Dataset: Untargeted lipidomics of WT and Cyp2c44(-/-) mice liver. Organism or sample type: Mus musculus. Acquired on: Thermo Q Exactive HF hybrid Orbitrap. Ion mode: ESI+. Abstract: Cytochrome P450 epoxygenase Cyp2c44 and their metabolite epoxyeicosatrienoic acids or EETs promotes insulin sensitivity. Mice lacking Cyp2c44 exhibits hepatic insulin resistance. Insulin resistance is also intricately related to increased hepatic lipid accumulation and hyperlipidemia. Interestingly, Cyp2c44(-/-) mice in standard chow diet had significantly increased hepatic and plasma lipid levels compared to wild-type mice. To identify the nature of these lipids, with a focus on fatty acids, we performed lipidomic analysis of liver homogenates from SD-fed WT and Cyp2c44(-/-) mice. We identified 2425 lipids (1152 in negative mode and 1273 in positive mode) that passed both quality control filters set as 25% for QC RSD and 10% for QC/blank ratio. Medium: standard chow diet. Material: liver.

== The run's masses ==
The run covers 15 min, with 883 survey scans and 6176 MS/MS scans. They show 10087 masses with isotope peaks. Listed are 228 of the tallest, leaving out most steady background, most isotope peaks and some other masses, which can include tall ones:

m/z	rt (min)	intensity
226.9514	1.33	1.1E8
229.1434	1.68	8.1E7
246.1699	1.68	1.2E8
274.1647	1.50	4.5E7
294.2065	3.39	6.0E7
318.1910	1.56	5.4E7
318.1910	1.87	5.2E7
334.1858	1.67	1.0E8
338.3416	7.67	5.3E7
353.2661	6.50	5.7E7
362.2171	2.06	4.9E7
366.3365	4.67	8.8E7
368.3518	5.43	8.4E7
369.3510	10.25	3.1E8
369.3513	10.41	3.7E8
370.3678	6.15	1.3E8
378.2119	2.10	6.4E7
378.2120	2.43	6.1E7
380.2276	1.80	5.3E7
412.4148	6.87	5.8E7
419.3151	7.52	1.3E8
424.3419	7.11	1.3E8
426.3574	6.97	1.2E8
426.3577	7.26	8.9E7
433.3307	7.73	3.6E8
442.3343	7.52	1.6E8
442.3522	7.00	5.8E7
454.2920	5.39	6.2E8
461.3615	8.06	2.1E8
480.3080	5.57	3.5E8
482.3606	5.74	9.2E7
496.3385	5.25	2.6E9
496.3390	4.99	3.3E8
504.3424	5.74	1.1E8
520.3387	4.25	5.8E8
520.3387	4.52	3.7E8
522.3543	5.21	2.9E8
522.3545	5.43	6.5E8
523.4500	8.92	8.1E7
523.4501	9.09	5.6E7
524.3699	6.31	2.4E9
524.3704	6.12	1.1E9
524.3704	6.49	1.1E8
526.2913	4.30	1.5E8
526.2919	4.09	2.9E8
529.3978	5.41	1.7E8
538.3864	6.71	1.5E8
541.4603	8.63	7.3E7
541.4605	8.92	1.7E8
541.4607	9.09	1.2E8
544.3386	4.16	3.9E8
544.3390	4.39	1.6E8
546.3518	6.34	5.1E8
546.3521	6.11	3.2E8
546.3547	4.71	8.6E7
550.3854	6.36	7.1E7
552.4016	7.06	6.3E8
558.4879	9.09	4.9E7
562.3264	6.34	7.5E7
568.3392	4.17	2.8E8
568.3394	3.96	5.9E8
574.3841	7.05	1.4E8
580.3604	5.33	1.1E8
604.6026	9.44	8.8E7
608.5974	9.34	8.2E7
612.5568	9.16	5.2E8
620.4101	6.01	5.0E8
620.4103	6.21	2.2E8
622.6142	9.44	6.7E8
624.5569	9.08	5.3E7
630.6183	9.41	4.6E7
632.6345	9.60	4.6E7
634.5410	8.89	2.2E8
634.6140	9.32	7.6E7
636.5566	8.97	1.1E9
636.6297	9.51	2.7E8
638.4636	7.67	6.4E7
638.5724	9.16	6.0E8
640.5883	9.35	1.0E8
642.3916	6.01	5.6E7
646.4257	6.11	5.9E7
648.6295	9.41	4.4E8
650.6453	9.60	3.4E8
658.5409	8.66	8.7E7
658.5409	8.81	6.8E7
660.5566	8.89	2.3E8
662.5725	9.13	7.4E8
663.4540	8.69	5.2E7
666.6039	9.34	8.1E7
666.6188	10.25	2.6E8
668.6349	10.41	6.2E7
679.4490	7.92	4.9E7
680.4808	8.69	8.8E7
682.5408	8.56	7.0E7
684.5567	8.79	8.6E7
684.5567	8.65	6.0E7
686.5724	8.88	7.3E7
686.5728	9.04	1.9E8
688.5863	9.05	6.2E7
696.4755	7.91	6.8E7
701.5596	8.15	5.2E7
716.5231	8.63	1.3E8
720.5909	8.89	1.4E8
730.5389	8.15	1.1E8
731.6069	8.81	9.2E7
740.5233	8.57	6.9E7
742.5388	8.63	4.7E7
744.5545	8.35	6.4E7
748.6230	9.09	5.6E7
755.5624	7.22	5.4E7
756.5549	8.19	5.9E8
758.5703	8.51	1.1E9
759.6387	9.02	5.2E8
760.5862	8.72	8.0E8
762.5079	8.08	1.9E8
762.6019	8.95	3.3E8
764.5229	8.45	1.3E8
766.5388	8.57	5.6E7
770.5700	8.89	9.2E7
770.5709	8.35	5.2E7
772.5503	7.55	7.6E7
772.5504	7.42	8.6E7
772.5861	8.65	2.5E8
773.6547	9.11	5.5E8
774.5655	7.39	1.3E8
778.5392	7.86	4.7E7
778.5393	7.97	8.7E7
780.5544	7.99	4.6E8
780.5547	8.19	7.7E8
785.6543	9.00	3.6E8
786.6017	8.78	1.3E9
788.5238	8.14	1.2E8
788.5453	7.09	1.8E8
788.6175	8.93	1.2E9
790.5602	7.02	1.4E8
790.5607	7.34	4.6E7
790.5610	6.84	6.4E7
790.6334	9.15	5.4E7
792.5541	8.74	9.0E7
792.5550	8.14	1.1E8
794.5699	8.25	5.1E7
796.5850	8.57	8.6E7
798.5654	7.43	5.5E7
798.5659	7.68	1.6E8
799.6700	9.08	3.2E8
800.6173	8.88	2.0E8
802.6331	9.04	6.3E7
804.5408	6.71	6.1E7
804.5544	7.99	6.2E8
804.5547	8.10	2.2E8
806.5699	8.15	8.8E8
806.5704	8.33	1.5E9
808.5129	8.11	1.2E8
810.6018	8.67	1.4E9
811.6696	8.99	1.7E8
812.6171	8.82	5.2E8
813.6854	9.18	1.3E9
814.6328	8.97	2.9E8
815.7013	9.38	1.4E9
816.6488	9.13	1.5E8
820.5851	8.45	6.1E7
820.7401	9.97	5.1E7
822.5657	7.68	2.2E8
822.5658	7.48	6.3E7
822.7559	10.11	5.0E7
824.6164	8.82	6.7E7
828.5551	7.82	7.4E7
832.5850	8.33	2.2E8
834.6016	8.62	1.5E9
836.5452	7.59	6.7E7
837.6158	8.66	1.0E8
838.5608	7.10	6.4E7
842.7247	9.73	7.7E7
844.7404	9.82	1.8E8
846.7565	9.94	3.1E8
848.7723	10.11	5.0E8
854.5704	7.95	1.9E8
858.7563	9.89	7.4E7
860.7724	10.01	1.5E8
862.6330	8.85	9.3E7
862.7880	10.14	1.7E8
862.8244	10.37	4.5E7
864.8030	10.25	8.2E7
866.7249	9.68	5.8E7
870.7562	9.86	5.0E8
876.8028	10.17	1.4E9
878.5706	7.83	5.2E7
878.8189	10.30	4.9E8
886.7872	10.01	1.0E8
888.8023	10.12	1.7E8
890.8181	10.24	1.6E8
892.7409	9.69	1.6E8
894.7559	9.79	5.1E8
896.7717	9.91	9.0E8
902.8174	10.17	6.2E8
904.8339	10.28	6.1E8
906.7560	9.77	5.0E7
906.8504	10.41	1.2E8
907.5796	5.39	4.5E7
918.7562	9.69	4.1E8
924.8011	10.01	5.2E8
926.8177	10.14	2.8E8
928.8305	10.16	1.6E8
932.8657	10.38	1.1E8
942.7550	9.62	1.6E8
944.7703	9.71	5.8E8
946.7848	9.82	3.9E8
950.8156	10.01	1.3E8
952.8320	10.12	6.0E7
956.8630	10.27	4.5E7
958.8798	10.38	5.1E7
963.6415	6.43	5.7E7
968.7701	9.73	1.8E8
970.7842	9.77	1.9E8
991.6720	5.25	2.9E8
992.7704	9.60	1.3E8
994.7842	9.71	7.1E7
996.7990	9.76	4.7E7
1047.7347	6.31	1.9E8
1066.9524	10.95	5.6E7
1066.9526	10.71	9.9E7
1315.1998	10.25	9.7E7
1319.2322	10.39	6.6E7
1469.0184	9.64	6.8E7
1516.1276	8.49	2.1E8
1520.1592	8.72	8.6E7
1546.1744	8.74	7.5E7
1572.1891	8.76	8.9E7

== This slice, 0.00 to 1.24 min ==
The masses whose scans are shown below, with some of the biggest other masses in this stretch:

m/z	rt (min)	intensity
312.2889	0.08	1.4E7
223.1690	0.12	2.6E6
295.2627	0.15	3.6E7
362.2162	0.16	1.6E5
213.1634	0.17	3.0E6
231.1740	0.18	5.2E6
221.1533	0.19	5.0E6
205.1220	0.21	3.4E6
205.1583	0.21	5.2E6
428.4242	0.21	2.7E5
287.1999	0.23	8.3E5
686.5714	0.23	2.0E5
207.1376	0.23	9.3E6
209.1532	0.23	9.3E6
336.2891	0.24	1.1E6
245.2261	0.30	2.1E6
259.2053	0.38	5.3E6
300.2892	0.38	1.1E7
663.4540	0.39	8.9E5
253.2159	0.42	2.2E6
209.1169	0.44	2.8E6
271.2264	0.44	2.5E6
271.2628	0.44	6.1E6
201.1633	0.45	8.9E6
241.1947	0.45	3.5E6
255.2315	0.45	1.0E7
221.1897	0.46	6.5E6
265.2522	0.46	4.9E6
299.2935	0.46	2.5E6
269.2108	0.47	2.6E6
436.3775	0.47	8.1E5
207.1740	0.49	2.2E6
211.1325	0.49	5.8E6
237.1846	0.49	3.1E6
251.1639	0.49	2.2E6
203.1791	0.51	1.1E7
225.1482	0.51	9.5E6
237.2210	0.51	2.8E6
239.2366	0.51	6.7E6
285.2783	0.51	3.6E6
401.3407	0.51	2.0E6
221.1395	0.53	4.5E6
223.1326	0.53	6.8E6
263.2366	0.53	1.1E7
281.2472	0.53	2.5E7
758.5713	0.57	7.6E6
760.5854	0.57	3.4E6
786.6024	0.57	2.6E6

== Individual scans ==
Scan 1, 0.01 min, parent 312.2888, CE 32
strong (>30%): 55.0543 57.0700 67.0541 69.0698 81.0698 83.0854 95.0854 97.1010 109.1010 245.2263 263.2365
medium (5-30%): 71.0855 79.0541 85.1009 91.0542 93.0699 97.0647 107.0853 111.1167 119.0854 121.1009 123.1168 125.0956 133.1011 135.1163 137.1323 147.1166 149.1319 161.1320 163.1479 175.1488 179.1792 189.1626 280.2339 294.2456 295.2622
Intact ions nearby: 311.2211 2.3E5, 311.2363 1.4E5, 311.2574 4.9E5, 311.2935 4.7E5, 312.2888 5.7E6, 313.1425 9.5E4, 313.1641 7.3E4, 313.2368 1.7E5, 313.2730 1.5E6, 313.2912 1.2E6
The ion is C19H38NO2+. Confidence 1.00.
Annotated peaks:
  m/z 55.0543 C4H7+
  m/z 57.0700 C4H9+
  m/z 67.0541 C5H7+
  m/z 69.0698 C5H9+
  m/z 71.0855 C5H11+
  m/z 79.0541 C6H7+
  m/z 81.0698 C6H9+
  m/z 83.0854 C6H11+
  m/z 85.1009 C6H13+
  m/z 91.0542 C7H7+
  m/z 93.0699 C7H9+
  m/z 95.0854 C7H11+
  m/z 97.0647 C6H9O+
  m/z 97.1010 C7H13+
  m/z 107.0853 C8H11+
  m/z 109.1010 C8H13+
  m/z 111.1167 C8H15+
  m/z 119.0854 C9H11+
  m/z 125.0956 C8H13O+
  m/z 133.1011 C10H13+
  m/z 135.1163 C10H15+
  m/z 137.1323 C10H17+
  m/z 147.1166 C11H15+
  m/z 149.1319 C11H17+
  m/z 161.1320 C12H17+
  m/z 163.1479 C12H19+
  m/z 179.1792 C13H23+
  m/z 245.2263 C18H29+
  m/z 263.2365 C18H31O+
  m/z 295.2622 C19H35O2+ loss of NH3

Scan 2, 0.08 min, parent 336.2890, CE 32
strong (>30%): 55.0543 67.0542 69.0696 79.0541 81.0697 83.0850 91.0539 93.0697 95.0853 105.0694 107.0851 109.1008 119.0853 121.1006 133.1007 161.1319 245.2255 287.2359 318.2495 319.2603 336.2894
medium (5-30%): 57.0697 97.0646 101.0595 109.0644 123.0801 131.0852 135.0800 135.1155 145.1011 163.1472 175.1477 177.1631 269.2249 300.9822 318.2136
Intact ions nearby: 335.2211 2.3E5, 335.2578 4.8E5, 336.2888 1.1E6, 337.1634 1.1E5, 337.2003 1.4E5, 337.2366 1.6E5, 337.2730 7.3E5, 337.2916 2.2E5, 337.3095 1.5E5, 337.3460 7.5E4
A weak lead: FA 20:4 methyl ester, C21H34O2, [M+NH4]+. Confidence 0.51.
Annotated peaks:
  m/z 55.0543 C4H7+
  m/z 57.0697 C4H9+
  m/z 67.0542 C5H7+
  m/z 69.0696 C5H9+
  m/z 79.0541 C6H7+
  m/z 81.0697 C6H9+
  m/z 83.0850 C6H11+
  m/z 91.0539 C7H7+
  m/z 93.0697 C7H9+
  m/z 95.0853 C7H11+
  m/z 97.0646 C6H9O+
  m/z 101.0595 C5H9O2+
  m/z 105.0694 C8H9+
  m/z 107.0851 C8H11+
  m/z 109.0644 C7H9O+
  m/z 109.1008 C8H13+
  m/z 119.0853 C9H11+
  m/z 131.0852 C10H11+
  m/z 133.1007 C10H13+
  m/z 135.0800 C9H11O+
  m/z 135.1155 C10H15+
  m/z 145.1011 C11H13+
  m/z 161.1319 C12H17+
  m/z 163.1472 C12H19+
  m/z 175.1477 C13H19+
  m/z 177.1631 C13H21+
  m/z 245.2255 C18H29+ loss of C3H9NO2
  m/z 269.2249 C20H29+
  m/z 287.2359 C20H31O+
  m/z 336.2894 C21H38NO2+ precursor

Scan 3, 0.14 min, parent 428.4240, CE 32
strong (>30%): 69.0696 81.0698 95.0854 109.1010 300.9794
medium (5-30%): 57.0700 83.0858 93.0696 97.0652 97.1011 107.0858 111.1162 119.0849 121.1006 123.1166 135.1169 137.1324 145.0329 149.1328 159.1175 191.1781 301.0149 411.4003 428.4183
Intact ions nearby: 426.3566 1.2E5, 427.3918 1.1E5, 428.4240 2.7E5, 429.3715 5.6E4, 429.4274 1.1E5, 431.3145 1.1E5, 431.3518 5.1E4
The ion is best explained as C30H54N+.
Annotated peaks:
  m/z 57.0700 C4H9+
  m/z 69.0696 C5H9+
  m/z 81.0698 C6H9+
  m/z 83.0858 C6H11+
  m/z 93.0696 C7H9+
  m/z 95.0854 C7H11+
  m/z 97.1011 C7H13+
  m/z 107.0858 C8H11+
  m/z 109.1010 C8H13+
  m/z 111.1162 C8H15+
  m/z 119.0849 C9H11+
  m/z 135.1169 C10H15+
  m/z 137.1324 C10H17+
  m/z 149.1328 C11H17+
  m/z 159.1175 C12H15+
  m/z 191.1781 C14H23+
  m/z 411.4003 C30H51+ loss of NH3

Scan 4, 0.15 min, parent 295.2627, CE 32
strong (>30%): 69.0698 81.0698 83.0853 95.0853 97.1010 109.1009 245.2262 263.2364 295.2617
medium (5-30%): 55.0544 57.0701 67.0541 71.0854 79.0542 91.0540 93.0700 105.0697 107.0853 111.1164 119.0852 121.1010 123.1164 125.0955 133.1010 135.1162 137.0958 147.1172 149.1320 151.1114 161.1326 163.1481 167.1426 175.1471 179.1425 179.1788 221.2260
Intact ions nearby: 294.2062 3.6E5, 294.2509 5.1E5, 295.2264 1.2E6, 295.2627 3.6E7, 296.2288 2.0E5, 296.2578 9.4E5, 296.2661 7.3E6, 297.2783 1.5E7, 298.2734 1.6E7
The ion is C19H35O2+. Confidence 1.00.
Annotated peaks:
  m/z 55.0544 C4H7+
  m/z 57.0701 C4H9+
  m/z 67.0541 C5H7+
  m/z 69.0698 C5H9+
  m/z 71.0854 C5H11+
  m/z 79.0542 C6H7+
  m/z 81.0698 C6H9+
  m/z 83.0853 C6H11+
  m/z 91.0540 C7H7+
  m/z 93.0700 C7H9+
  m/z 95.0853 C7H11+
  m/z 97.1010 C7H13+
  m/z 105.0697 C8H9+
  m/z 107.0853 C8H11+
  m/z 109.1009 C8H13+
  m/z 111.1164 C8H15+
  m/z 119.0852 C9H11+
  m/z 125.0955 C8H13O+
  m/z 133.1010 C10H13+
  m/z 135.1162 C10H15+
  m/z 137.0958 C9H13O+
  m/z 147.1172 C11H15+
  m/z 149.1320 C11H17+
  m/z 151.1114 C10H15O+
  m/z 161.1326 C12H17+
  m/z 163.1481 C12H19+
  m/z 167.1426 C11H19O+
  m/z 179.1425 C12H19O+
  m/z 179.1788 C13H23+
  m/z 221.2260 C16H29+ loss of C3H6O2
  m/z 245.2262 C18H29+
  m/z 263.2364 C18H31O+ loss of CH4O
  m/z 295.2617 C19H35O2+ precursor

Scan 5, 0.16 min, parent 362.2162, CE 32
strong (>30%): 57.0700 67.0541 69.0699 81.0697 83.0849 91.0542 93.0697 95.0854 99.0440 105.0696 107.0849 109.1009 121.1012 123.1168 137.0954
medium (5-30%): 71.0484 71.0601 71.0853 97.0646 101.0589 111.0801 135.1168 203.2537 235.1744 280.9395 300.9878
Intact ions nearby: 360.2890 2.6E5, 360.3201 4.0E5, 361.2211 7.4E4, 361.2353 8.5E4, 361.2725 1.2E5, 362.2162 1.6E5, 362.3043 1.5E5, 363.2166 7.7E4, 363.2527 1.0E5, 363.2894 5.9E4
Small ions: 135.1168 C10H15+, 109.1009 C8H13+, 107.0849 C8H11+, 105.0696 C8H9+, 95.0854 C7H11+, 93.0697 C7H9+, 91.0542 C7H7+, 83.0849 C6H11+, 81.0697 C6H9+, 71.0853 C5H11+, 71.0601 C3H7N2+, 69.0699 C5H9+, 67.0541 C5H7+, 57.0700 C4H9+. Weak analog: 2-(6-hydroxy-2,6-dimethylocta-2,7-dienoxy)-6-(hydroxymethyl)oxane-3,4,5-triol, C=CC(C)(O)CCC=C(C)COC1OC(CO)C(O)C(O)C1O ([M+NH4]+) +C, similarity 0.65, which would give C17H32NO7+.

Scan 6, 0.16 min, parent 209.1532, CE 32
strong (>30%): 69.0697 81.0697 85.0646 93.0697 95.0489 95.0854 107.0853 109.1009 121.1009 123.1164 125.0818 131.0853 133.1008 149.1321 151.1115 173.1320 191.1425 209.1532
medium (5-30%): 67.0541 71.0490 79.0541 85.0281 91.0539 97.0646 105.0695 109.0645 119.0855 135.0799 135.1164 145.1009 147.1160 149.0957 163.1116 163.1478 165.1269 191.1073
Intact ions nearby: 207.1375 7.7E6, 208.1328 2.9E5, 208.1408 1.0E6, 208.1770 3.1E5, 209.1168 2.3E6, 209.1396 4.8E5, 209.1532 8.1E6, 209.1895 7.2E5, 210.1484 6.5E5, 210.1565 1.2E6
The ion is C13H21O2+. Confidence 1.00.
Annotated peaks:
  m/z 67.0541 C5H7+
  m/z 69.0697 C5H9+
  m/z 71.0490 C4H7O+
  m/z 79.0541 C6H7+
  m/z 81.0697 C6H9+
  m/z 85.0281 C4H5O2+
  m/z 85.0646 C5H9O+
  m/z 91.0539 C7H7+
  m/z 93.0697 C7H9+
  m/z 95.0489 C6H7O+
  m/z 95.0854 C7H11+
  m/z 97.0646 C6H9O+
  m/z 105.0695 C8H9+
  m/z 107.0853 C8H11+
  m/z 109.0645 C7H9O+
  m/z 109.1009 C8H13+
  m/z 119.0855 C9H11+ loss of C4H10O2
  m/z 131.0853 C10H11+
  m/z 133.1008 C10H13+ loss of C3H8O2
  m/z 135.0799 C9H11O+ loss of C4H10O
  m/z 135.1164 C10H15+ loss of C3H6O2
  m/z 145.1009 C11H13+
  m/z 147.1160 C11H15+ loss of C2H6O2
  m/z 149.0957 C10H13O+ loss of C3H8O
  m/z 149.1321 C11H17+ loss of C2H4O2
  m/z 151.1115 C10H15O+ loss of C3H6O
  m/z 163.1116 C11H15O+ loss of C2H6O
  m/z 163.1478 C12H19+ loss of CH2O2
  m/z 165.1269 C11H17O+ loss of C2H4O
  m/z 173.1320 C13H17+ loss of 2 H2O
  m/z 191.1425 C13H19O+ loss of H2O
  m/z 209.1532 C13H21O2+ precursor

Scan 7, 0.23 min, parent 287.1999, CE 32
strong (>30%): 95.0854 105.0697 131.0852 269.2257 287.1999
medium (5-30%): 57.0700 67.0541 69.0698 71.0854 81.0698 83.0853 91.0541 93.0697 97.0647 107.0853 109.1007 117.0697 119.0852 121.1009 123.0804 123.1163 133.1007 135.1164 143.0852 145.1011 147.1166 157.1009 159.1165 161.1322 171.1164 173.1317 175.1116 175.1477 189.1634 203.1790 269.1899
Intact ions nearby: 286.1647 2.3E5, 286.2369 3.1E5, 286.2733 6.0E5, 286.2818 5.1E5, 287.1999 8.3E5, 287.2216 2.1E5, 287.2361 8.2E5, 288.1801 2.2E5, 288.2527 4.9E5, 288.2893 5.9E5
The ion is C19H27O2+. Confidence 1.00.
Annotated peaks:
  m/z 57.0700 C4H9+
  m/z 67.0541 C5H7+
  m/z 69.0698 C5H9+
  m/z 71.0854 C5H11+
  m/z 81.0698 C6H9+
  m/z 83.0853 C6H11+
  m/z 91.0541 C7H7+
  m/z 93.0697 C7H9+
  m/z 95.0854 C7H11+
  m/z 97.0647 C6H9O+
  m/z 105.0697 C8H9+
  m/z 107.0853 C8H11+
  m/z 109.1007 C8H13+
  m/z 117.0697 C9H9+
  m/z 119.0852 C9H11+
  m/z 131.0852 C10H11+
  m/z 133.1007 C10H13+
  m/z 135.1164 C10H15+
  m/z 143.0852 C11H11+
  m/z 145.1011 C11H13+
  m/z 147.1166 C11H15+
  m/z 157.1009 C12H13+
  m/z 159.1165 C12H15+
  m/z 161.1322 C12H17+
  m/z 171.1164 C13H15+
  m/z 173.1317 C13H17+
  m/z 175.1116 C12H15O+
  m/z 175.1477 C13H19+
  m/z 189.1634 C14H21+ loss of C5H6O2
  m/z 203.1790 C15H23+ loss of C4H4O2
  m/z 269.1899 C19H25O+ loss of H2O
  m/z 287.1999 C19H27O2+ precursor

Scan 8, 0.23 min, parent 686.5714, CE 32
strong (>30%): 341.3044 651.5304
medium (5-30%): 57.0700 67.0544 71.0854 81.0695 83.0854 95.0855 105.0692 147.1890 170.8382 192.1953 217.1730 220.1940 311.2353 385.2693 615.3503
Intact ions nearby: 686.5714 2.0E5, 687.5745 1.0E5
DG 18:0_22:6, C43H72O5, [M+NH4]+; diacylglycerol by its class-specific fragments.
Annotated peaks:
  m/z 57.0700 C4H9+
  m/z 67.0544 C5H7+
  m/z 71.0854 C5H11+
  m/z 81.0695 C6H9+
  m/z 83.0854 C6H11+
  m/z 95.0855 C7H11+
  m/z 105.0692 C8H9+
  m/z 311.2353 C22H31O+
  m/z 341.3044 C21H41O3+
  m/z 651.5304 C43H71O4+ loss of H2O + NH3

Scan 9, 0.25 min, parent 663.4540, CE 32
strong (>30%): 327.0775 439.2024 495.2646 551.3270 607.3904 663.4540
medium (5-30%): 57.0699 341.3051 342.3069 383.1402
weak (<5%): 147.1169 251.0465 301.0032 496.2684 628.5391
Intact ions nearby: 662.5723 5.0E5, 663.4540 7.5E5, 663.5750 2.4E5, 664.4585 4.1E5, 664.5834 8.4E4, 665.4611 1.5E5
The ion is C42H64O4P+. Confidence 1.00.
Annotated peaks:
  m/z 57.0699 C4H9+
  m/z 251.0465 C12H12O4P+
  m/z 327.0775 C18H16O4P+
  m/z 383.1402 C22H24O4P+
  m/z 439.2024 C26H32O4P+
  m/z 495.2646 C30H40O4P+
  m/z 551.3270 C34H48O4P+
  m/z 607.3904 C38H56O4P+ loss of C4H8
  m/z 663.4540 C42H64O4P+ precursor

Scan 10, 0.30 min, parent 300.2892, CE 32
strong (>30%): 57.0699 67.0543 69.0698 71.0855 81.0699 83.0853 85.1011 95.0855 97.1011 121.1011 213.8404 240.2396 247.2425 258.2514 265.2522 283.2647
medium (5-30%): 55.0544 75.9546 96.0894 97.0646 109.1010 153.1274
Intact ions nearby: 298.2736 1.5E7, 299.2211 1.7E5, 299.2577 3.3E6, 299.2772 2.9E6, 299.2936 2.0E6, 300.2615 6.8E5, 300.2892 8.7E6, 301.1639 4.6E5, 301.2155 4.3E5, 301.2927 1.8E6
Neutral losses: H2O + NH3 to 265.2522. Small ions: 97.1011 C7H13+, 95.0855 C7H11+, 85.1011 C6H13+, 83.0853 C6H11+, 81.0699 C6H9+, 71.0855 C5H11+, 69.0698 C5H9+, 67.0543 C5H7+, 57.0699 C4H9+, 55.0544 C4H7+.

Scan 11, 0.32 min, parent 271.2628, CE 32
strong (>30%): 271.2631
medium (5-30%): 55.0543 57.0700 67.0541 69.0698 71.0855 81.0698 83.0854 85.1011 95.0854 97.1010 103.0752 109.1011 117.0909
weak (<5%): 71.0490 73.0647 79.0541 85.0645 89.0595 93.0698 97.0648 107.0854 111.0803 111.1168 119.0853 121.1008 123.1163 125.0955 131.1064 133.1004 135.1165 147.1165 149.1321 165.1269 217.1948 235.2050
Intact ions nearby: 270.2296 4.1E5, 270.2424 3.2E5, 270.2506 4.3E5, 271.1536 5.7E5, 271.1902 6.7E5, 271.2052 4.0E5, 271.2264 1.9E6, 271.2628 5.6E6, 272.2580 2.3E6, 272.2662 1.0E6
Likely formula C17H34O2 ([M+H]+, ion C17H35O2+). Confidence 0.96.
Structure candidates for C17H34O2 [M+H]+, most likely first:
  0.37 Methyl hexadecanoate, CCCCCCCCCCCCCCCC(=O)OC
  0.63 not listed
Annotated peaks:
  m/z 55.0543 C4H7+
  m/z 57.0700 C4H9+
  m/z 67.0541 C5H7+
  m/z 69.0698 C5H9+
  m/z 71.0490 C4H7O+
  m/z 71.0855 C5H11+
  m/z 73.0647 C4H9O+
  m/z 79.0541 C6H7+
  m/z 81.0698 C6H9+
  m/z 83.0854 C6H11+
  m/z 85.0645 C5H9O+
  m/z 85.1011 C6H13+
  m/z 93.0698 C7H9+
  m/z 95.0854 C7H11+
  m/z 97.0648 C6H9O+
  m/z 97.1010 C7H13+
  m/z 103.0752 C5H11O2+
  m/z 107.0854 C8H11+
  m/z 109.1011 C8H13+
  m/z 111.0803 C7H11O+
  m/z 111.1168 C8H15+
  m/z 117.0909 C6H13O2+
  m/z 125.0955 C8H13O+
  m/z 131.1064 C7H15O2+
  m/z 135.1165 C10H15+
  m/z 149.1321 C11H17+
  m/z 271.2631 C17H35O2+ precursor

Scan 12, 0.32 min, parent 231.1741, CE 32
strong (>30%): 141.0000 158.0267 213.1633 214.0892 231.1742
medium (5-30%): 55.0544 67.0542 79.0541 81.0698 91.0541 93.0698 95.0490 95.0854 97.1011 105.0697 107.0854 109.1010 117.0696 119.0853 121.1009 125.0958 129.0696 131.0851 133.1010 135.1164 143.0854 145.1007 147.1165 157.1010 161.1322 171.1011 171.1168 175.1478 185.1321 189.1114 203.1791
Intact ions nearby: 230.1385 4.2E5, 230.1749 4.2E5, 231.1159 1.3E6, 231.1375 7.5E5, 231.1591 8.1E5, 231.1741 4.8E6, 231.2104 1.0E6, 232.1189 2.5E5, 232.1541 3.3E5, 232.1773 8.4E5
The ion is C16H23O+. Confidence 0.93.
Annotated peaks:
  m/z 55.0544 C4H7+
  m/z 67.0542 C5H7+
  m/z 79.0541 C6H7+
  m/z 81.0698 C6H9+
  m/z 91.0541 C7H7+
  m/z 93.0698 C7H9+
  m/z 95.0490 C6H7O+
  m/z 95.0854 C7H11+
  m/z 97.1011 C7H13+
  m/z 105.0697 C8H9+
  m/z 107.0854 C8H11+
  m/z 109.1010 C8H13+
  m/z 117.0696 C9H9+
  m/z 119.0853 C9H11+
  m/z 125.0958 C8H13O+
  m/z 129.0696 C10H9+
  m/z 131.0851 C10H11+
  m/z 133.1010 C10H13+ loss of C6H10O
  m/z 135.1164 C10H15+ loss of C6H8O
  m/z 143.0854 C11H11+ loss of C5H12O
  m/z 145.1007 C11H13+ loss of C5H10O
  m/z 147.1165 C11H15+ loss of C5H8O
  m/z 157.1010 C12H13+ loss of C4H10O
  m/z 161.1322 C12H17+ loss of C4H6O
  m/z 171.1168 C13H15+ loss of C3H8O
  m/z 175.1478 C13H19+ loss of C3H4O
  m/z 185.1321 C14H17+ loss of C2H6O
  m/z 203.1791 C15H23+ loss of CO
  m/z 213.1633 C16H21+ loss of H2O
  m/z 231.1742 C16H23O+ precursor

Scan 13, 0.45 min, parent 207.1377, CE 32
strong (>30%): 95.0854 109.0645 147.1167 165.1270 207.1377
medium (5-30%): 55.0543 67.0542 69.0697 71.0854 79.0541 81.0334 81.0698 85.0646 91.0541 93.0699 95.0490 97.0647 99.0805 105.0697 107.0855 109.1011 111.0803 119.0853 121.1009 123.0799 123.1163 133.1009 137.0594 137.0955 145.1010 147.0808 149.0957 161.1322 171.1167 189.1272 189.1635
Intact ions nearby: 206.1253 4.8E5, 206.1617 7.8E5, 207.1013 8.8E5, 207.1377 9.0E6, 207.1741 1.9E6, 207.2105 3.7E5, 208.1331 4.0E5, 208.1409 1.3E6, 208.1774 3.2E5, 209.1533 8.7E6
The ion is C13H19O2+. Confidence 1.00.
Annotated peaks:
  m/z 55.0543 C4H7+
  m/z 67.0542 C5H7+
  m/z 69.0697 C5H9+
  m/z 71.0854 C5H11+
  m/z 79.0541 C6H7+
  m/z 81.0334 C5H5O+
  m/z 81.0698 C6H9+
  m/z 85.0646 C5H9O+
  m/z 91.0541 C7H7+
  m/z 93.0699 C7H9+
  m/z 95.0490 C6H7O+
  m/z 95.0854 C7H11+
  m/z 97.0647 C6H9O+
  m/z 99.0805 C6H11O+
  m/z 105.0697 C8H9+
  m/z 107.0855 C8H11+
  m/z 109.0645 C7H9O+ loss of C6H10O
  m/z 109.1011 C8H13+ loss of C5H6O2
  m/z 111.0803 C7H11O+ loss of C6H8O
  m/z 119.0853 C9H11+ loss of C4H8O2
  m/z 133.1009 C10H13+ loss of C3H6O2
  m/z 137.0594 C8H9O2+ loss of C5H10
  m/z 137.0955 C9H13O+ loss of C4H6O
  m/z 145.1010 C11H13+ loss of C2H6O2
  m/z 147.0808 C10H11O+ loss of C3H8O
  m/z 147.1167 C11H15+ loss of C2H4O2
  m/z 149.0957 C10H13O+ loss of C3H6O
  m/z 161.1322 C12H17+ loss of CH2O2
  m/z 165.1270 C11H17O+ loss of C2H2O
  m/z 171.1167 C13H15+ loss of 2 H2O
  m/z 189.1272 C13H17O+ loss of H2O
  m/z 207.1377 C13H19O2+ precursor

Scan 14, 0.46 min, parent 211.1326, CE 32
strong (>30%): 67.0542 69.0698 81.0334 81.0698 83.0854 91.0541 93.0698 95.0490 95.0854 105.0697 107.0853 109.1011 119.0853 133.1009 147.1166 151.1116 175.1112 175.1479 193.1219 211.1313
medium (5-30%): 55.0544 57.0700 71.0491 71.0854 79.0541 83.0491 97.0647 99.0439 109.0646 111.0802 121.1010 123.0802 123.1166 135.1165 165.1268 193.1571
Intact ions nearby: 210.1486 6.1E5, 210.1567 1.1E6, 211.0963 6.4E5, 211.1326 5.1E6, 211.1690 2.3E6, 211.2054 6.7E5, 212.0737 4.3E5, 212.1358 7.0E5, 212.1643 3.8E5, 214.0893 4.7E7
The ion is C12H19O3+. Confidence 1.00.
Annotated peaks:
  m/z 55.0544 C4H7+
  m/z 57.0700 C4H9+
  m/z 67.0542 C5H7+
  m/z 69.0698 C5H9+
  m/z 71.0491 C4H7O+
  m/z 71.0854 C5H11+
  m/z 79.0541 C6H7+
  m/z 81.0334 C5H5O+
  m/z 81.0698 C6H9+
  m/z 83.0491 C5H7O+
  m/z 83.0854 C6H11+
  m/z 91.0541 C7H7+
  m/z 93.0698 C7H9+
  m/z 95.0490 C6H7O+
  m/z 95.0854 C7H11+
  m/z 97.0647 C6H9O+
  m/z 99.0439 C5H7O2+
  m/z 105.0697 C8H9+
  m/z 107.0853 C8H11+
  m/z 109.0646 C7H9O+
  m/z 109.1011 C8H13+
  m/z 111.0802 C7H11O+
  m/z 119.0853 C9H11+ loss of C3H8O3
  m/z 133.1009 C10H13+ loss of C2H6O3
  m/z 135.1165 C10H15+ loss of C2H4O3
  m/z 147.1166 C11H15+ loss of CH2O2 + H2O
  m/z 151.1116 C10H15O+ loss of C2H4O2
  m/z 165.1268 C11H17O+ loss of CH2O2
  m/z 175.1112 C12H15O+ loss of 2 H2O
  m/z 193.1219 C12H17O2+ loss of H2O
  m/z 211.1313 C12H19O3+ precursor

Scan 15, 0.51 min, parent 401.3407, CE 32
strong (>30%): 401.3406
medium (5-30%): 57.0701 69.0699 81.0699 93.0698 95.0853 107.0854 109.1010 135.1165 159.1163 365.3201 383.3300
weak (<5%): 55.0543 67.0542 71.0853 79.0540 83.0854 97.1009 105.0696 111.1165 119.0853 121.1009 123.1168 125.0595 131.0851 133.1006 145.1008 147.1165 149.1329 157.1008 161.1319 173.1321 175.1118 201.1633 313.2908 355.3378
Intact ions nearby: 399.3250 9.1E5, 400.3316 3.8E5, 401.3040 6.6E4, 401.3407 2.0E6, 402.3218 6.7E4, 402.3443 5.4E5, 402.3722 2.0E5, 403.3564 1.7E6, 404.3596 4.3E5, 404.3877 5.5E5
The ion is C27H45O2+. Confidence 1.00.
Annotated peaks:
  m/z 55.0543 C4H7+
  m/z 57.0701 C4H9+
  m/z 67.0542 C5H7+
  m/z 69.0699 C5H9+
  m/z 71.0853 C5H11+
  m/z 79.0540 C6H7+
  m/z 81.0699 C6H9+
  m/z 83.0854 C6H11+
  m/z 93.0698 C7H9+
  m/z 95.0853 C7H11+
  m/z 97.1009 C7H13+
  m/z 105.0696 C8H9+
  m/z 107.0854 C8H11+
  m/z 109.1010 C8H13+
  m/z 111.1165 C8H15+
  m/z 119.0853 C9H11+
  m/z 125.0595 C7H9O2+
  m/z 131.0851 C10H11+
  m/z 133.1006 C10H13+
  m/z 135.1165 C10H15+
  m/z 145.1008 C11H13+
  m/z 147.1165 C11H15+
  m/z 149.1329 C11H17+
  m/z 157.1008 C12H13+
  m/z 159.1163 C12H15+
  m/z 161.1319 C12H17+
  m/z 173.1321 C13H17+
  m/z 175.1118 C12H15O+
  m/z 201.1633 C15H21+
  m/z 365.3201 C27H41+ loss of 2 H2O
  m/z 383.3300 C27H43O+ loss of H2O
  m/z 401.3406 C27H45O2+ precursor

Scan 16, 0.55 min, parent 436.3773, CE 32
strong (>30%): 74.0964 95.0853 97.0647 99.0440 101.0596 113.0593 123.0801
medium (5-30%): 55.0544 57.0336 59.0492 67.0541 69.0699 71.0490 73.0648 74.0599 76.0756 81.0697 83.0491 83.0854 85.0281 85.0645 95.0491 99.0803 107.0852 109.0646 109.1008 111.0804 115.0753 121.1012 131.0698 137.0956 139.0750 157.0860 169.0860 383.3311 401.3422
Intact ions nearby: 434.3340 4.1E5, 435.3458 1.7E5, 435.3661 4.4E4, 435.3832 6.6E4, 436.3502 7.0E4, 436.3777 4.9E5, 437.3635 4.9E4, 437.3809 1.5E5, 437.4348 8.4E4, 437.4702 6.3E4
The ion is C27H50NO3+. This scan alone may not settle the call. Confidence 0.98.
Annotated peaks:
  m/z 55.0544 C4H7+
  m/z 57.0336 C3H5O+
  m/z 59.0492 C3H7O+
  m/z 67.0541 C5H7+
  m/z 69.0699 C5H9+
  m/z 71.0490 C4H7O+
  m/z 73.0648 C4H9O+
  m/z 81.0697 C6H9+
  m/z 83.0491 C5H7O+
  m/z 83.0854 C6H11+
  m/z 85.0281 C4H5O2+
  m/z 85.0645 C5H9O+
  m/z 95.0491 C6H7O+
  m/z 95.0853 C7H11+
  m/z 97.0647 C6H9O+
  m/z 99.0440 C5H7O2+
  m/z 99.0803 C6H11O+
  m/z 101.0596 C5H9O2+
  m/z 107.0852 C8H11+
  m/z 109.0646 C7H9O+
  m/z 109.1008 C8H13+
  m/z 111.0804 C7H11O+
  m/z 113.0593 C6H9O2+
  m/z 115.0753 C6H11O2+
  m/z 131.0698 C6H11O3+
  m/z 137.0956 C9H13O+
  m/z 139.0750 C8H11O2+
  m/z 157.0860 C8H13O3+
  m/z 169.0860 C9H13O3+
  m/z 383.3311 C27H43O+ loss of 2 H2O + NH3
  m/z 401.3422 C27H45O2+ loss of H2O + NH3

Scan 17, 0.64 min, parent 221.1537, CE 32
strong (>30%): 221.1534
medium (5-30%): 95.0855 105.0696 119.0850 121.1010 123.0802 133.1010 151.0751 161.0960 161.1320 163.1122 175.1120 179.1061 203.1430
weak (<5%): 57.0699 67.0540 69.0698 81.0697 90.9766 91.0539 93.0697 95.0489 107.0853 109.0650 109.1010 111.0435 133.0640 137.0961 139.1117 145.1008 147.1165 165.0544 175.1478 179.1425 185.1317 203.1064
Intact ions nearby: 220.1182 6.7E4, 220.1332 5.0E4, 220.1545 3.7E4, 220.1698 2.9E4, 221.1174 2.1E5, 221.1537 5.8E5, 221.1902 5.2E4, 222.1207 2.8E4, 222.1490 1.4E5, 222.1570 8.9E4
The ion is C14H21O2+. Confidence 1.00.
Annotated peaks:
  m/z 57.0699 C4H9+
  m/z 67.0540 C5H7+
  m/z 69.0698 C5H9+
  m/z 81.0697 C6H9+
  m/z 91.0539 C7H7+
  m/z 93.0697 C7H9+
  m/z 95.0489 C6H7O+
  m/z 95.0855 C7H11+
  m/z 105.0696 C8H9+
  m/z 107.0853 C8H11+
  m/z 109.0650 C7H9O+
  m/z 109.1010 C8H13+
  m/z 111.0435 C6H7O2+
  m/z 119.0850 C9H11+
  m/z 133.0640 C9H9O+ loss of C5H12O
  m/z 133.1010 C10H13+ loss of C4H8O2
  m/z 137.0961 C9H13O+ loss of C5H8O
  m/z 139.1117 C9H15O+ loss of C5H6O
  m/z 145.1008 C11H13+ loss of C3H8O2
  m/z 147.1165 C11H15+ loss of C3H6O2
  m/z 151.0751 C9H11O2+ loss of C5H10
  m/z 161.0960 C11H13O+ loss of C3H8O
  m/z 161.1320 C12H17+ loss of C2H4O2
  m/z 163.1122 C11H15O+ loss of C3H6O
  m/z 175.1120 C12H15O+ loss of C2H6O
  m/z 175.1478 C13H19+ loss of CH2O2
  m/z 179.1061 C11H15O2+ loss of C3H6
  m/z 179.1425 C12H19O+ loss of C2H2O
  m/z 185.1317 C14H17+ loss of 2 H2O
  m/z 203.1430 C14H19O+ loss of H2O
  m/z 221.1534 C14H21O2+ precursor

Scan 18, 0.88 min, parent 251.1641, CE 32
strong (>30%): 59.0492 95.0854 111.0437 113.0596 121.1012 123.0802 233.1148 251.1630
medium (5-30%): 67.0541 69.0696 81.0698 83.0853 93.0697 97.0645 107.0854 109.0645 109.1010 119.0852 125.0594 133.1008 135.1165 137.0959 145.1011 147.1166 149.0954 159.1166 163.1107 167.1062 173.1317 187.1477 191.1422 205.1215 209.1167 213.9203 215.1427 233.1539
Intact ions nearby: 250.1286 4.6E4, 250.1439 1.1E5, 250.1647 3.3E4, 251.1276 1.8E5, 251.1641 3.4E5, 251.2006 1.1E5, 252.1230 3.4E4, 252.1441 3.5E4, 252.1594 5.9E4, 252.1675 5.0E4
Likely formula C15H22O3 ([M+H]+, ion C15H23O3+). Confidence 0.91.
Annotated peaks:
  m/z 59.0492 C3H7O+
  m/z 67.0541 C5H7+
  m/z 69.0696 C5H9+
  m/z 81.0698 C6H9+
  m/z 83.0853 C6H11+
  m/z 93.0697 C7H9+
  m/z 95.0854 C7H11+
  m/z 97.0645 C6H9O+
  m/z 107.0854 C8H11+
  m/z 109.0645 C7H9O+
  m/z 109.1010 C8H13+
  m/z 111.0437 C6H7O2+
  m/z 113.0596 C6H9O2+
  m/z 119.0852 C9H11+
  m/z 125.0594 C7H9O2+
  m/z 133.1008 C10H13+
  m/z 135.1165 C10H15+
  m/z 137.0959 C9H13O+
  m/z 145.1011 C11H13+
  m/z 147.1166 C11H15+
  m/z 149.0954 C10H13O+
  m/z 159.1166 C12H15+ loss of C3H8O3
  m/z 163.1107 C11H15O+ loss of C4H8O2
  m/z 167.1062 C10H15O2+ loss of C5H8O
  m/z 173.1317 C13H17+ loss of C2H6O3
  m/z 187.1477 C14H19+ loss of CH2O2 + H2O
  m/z 191.1422 C13H19O+ loss of C2H4O2
  m/z 205.1215 C13H17O2+ loss of C2H6O
  m/z 209.1167 C12H17O3+ loss of C3H6
  m/z 215.1427 C15H19O+ loss of 2 H2O
  m/z 233.1539 C15H21O2+ loss of H2O
  m/z 251.1630 C15H23O3+ precursor

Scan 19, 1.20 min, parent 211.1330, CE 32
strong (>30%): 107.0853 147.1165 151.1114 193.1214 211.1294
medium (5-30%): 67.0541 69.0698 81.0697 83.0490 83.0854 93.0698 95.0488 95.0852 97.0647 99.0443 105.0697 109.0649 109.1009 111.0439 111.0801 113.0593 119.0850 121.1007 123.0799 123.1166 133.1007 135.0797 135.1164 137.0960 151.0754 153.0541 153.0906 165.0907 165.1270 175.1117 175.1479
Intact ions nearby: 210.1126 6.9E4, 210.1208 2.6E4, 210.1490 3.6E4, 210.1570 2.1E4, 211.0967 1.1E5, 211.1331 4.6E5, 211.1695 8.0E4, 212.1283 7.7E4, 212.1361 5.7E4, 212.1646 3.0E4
The ion is C12H19O3+. Confidence 1.00.
Annotated peaks:
  m/z 67.0541 C5H7+
  m/z 69.0698 C5H9+
  m/z 81.0697 C6H9+
  m/z 83.0490 C5H7O+
  m/z 83.0854 C6H11+
  m/z 93.0698 C7H9+
  m/z 95.0488 C6H7O+
  m/z 95.0852 C7H11+
  m/z 97.0647 C6H9O+
  m/z 99.0443 C5H7O2+
  m/z 105.0697 C8H9+
  m/z 107.0853 C8H11+
  m/z 109.0649 C7H9O+
  m/z 109.1009 C8H13+
  m/z 111.0439 C6H7O2+
  m/z 111.0801 C7H11O+
  m/z 113.0593 C6H9O2+ loss of C6H10O
  m/z 119.0850 C9H11+ loss of C3H8O3
  m/z 133.1007 C10H13+ loss of C2H6O3
  m/z 135.0797 C9H11O+ loss of C3H8O2
  m/z 135.1164 C10H15+ loss of C2H4O3
  m/z 137.0960 C9H13O+ loss of C3H6O2
  m/z 147.1165 C11H15+ loss of CH2O2 + H2O
  m/z 151.0754 C9H11O2+ loss of C3H8O
  m/z 151.1114 C10H15O+ loss of C2H4O2
  m/z 153.0541 C8H9O3+ loss of C4H10
  m/z 153.0906 C9H13O2+ loss of C3H6O
  m/z 165.0907 C10H13O2+ loss of C2H6O
  m/z 165.1270 C11H17O+ loss of CH2O2
  m/z 175.1117 C12H15O+ loss of 2 H2O
  m/z 193.1214 C12H17O2+ loss of H2O

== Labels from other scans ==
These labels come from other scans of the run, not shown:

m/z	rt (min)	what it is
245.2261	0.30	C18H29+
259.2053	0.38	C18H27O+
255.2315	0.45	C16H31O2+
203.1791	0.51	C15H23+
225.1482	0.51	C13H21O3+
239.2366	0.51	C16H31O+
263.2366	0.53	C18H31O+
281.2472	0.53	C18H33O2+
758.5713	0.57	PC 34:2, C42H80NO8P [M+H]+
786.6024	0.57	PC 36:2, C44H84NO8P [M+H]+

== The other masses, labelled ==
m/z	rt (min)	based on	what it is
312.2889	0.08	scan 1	C19H38NO2+
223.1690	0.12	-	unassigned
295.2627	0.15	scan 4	C19H35O2+
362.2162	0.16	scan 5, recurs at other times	unassigned (perhaps background, or a peak's tail)
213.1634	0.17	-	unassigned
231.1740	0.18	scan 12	C16H23O+
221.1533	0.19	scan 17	C14H21O2+
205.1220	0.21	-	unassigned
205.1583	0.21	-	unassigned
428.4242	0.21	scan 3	C30H54N+
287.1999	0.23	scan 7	C19H27O2+
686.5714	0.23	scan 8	DG 18:0_22:6, C43H72O5 [M+NH4]+
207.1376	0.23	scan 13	C13H19O2+
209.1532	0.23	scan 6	C13H21O2+
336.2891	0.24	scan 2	tentatively FA 20:4 methyl ester, C21H34O2 [M+NH4]+
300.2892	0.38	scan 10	unassigned
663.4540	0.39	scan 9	C42H64O4P+
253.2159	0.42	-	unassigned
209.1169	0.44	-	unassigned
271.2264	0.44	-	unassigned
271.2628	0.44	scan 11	probably C17H34O2 [M+H]+
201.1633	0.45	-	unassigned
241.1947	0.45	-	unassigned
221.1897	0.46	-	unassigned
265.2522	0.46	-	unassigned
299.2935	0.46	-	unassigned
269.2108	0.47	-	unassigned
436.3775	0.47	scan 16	probably C27H50NO3+
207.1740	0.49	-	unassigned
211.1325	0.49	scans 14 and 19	C12H19O3+
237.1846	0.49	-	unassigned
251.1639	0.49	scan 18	probably C15H22O3 [M+H]+
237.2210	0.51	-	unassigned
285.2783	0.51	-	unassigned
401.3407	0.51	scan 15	C27H45O2+
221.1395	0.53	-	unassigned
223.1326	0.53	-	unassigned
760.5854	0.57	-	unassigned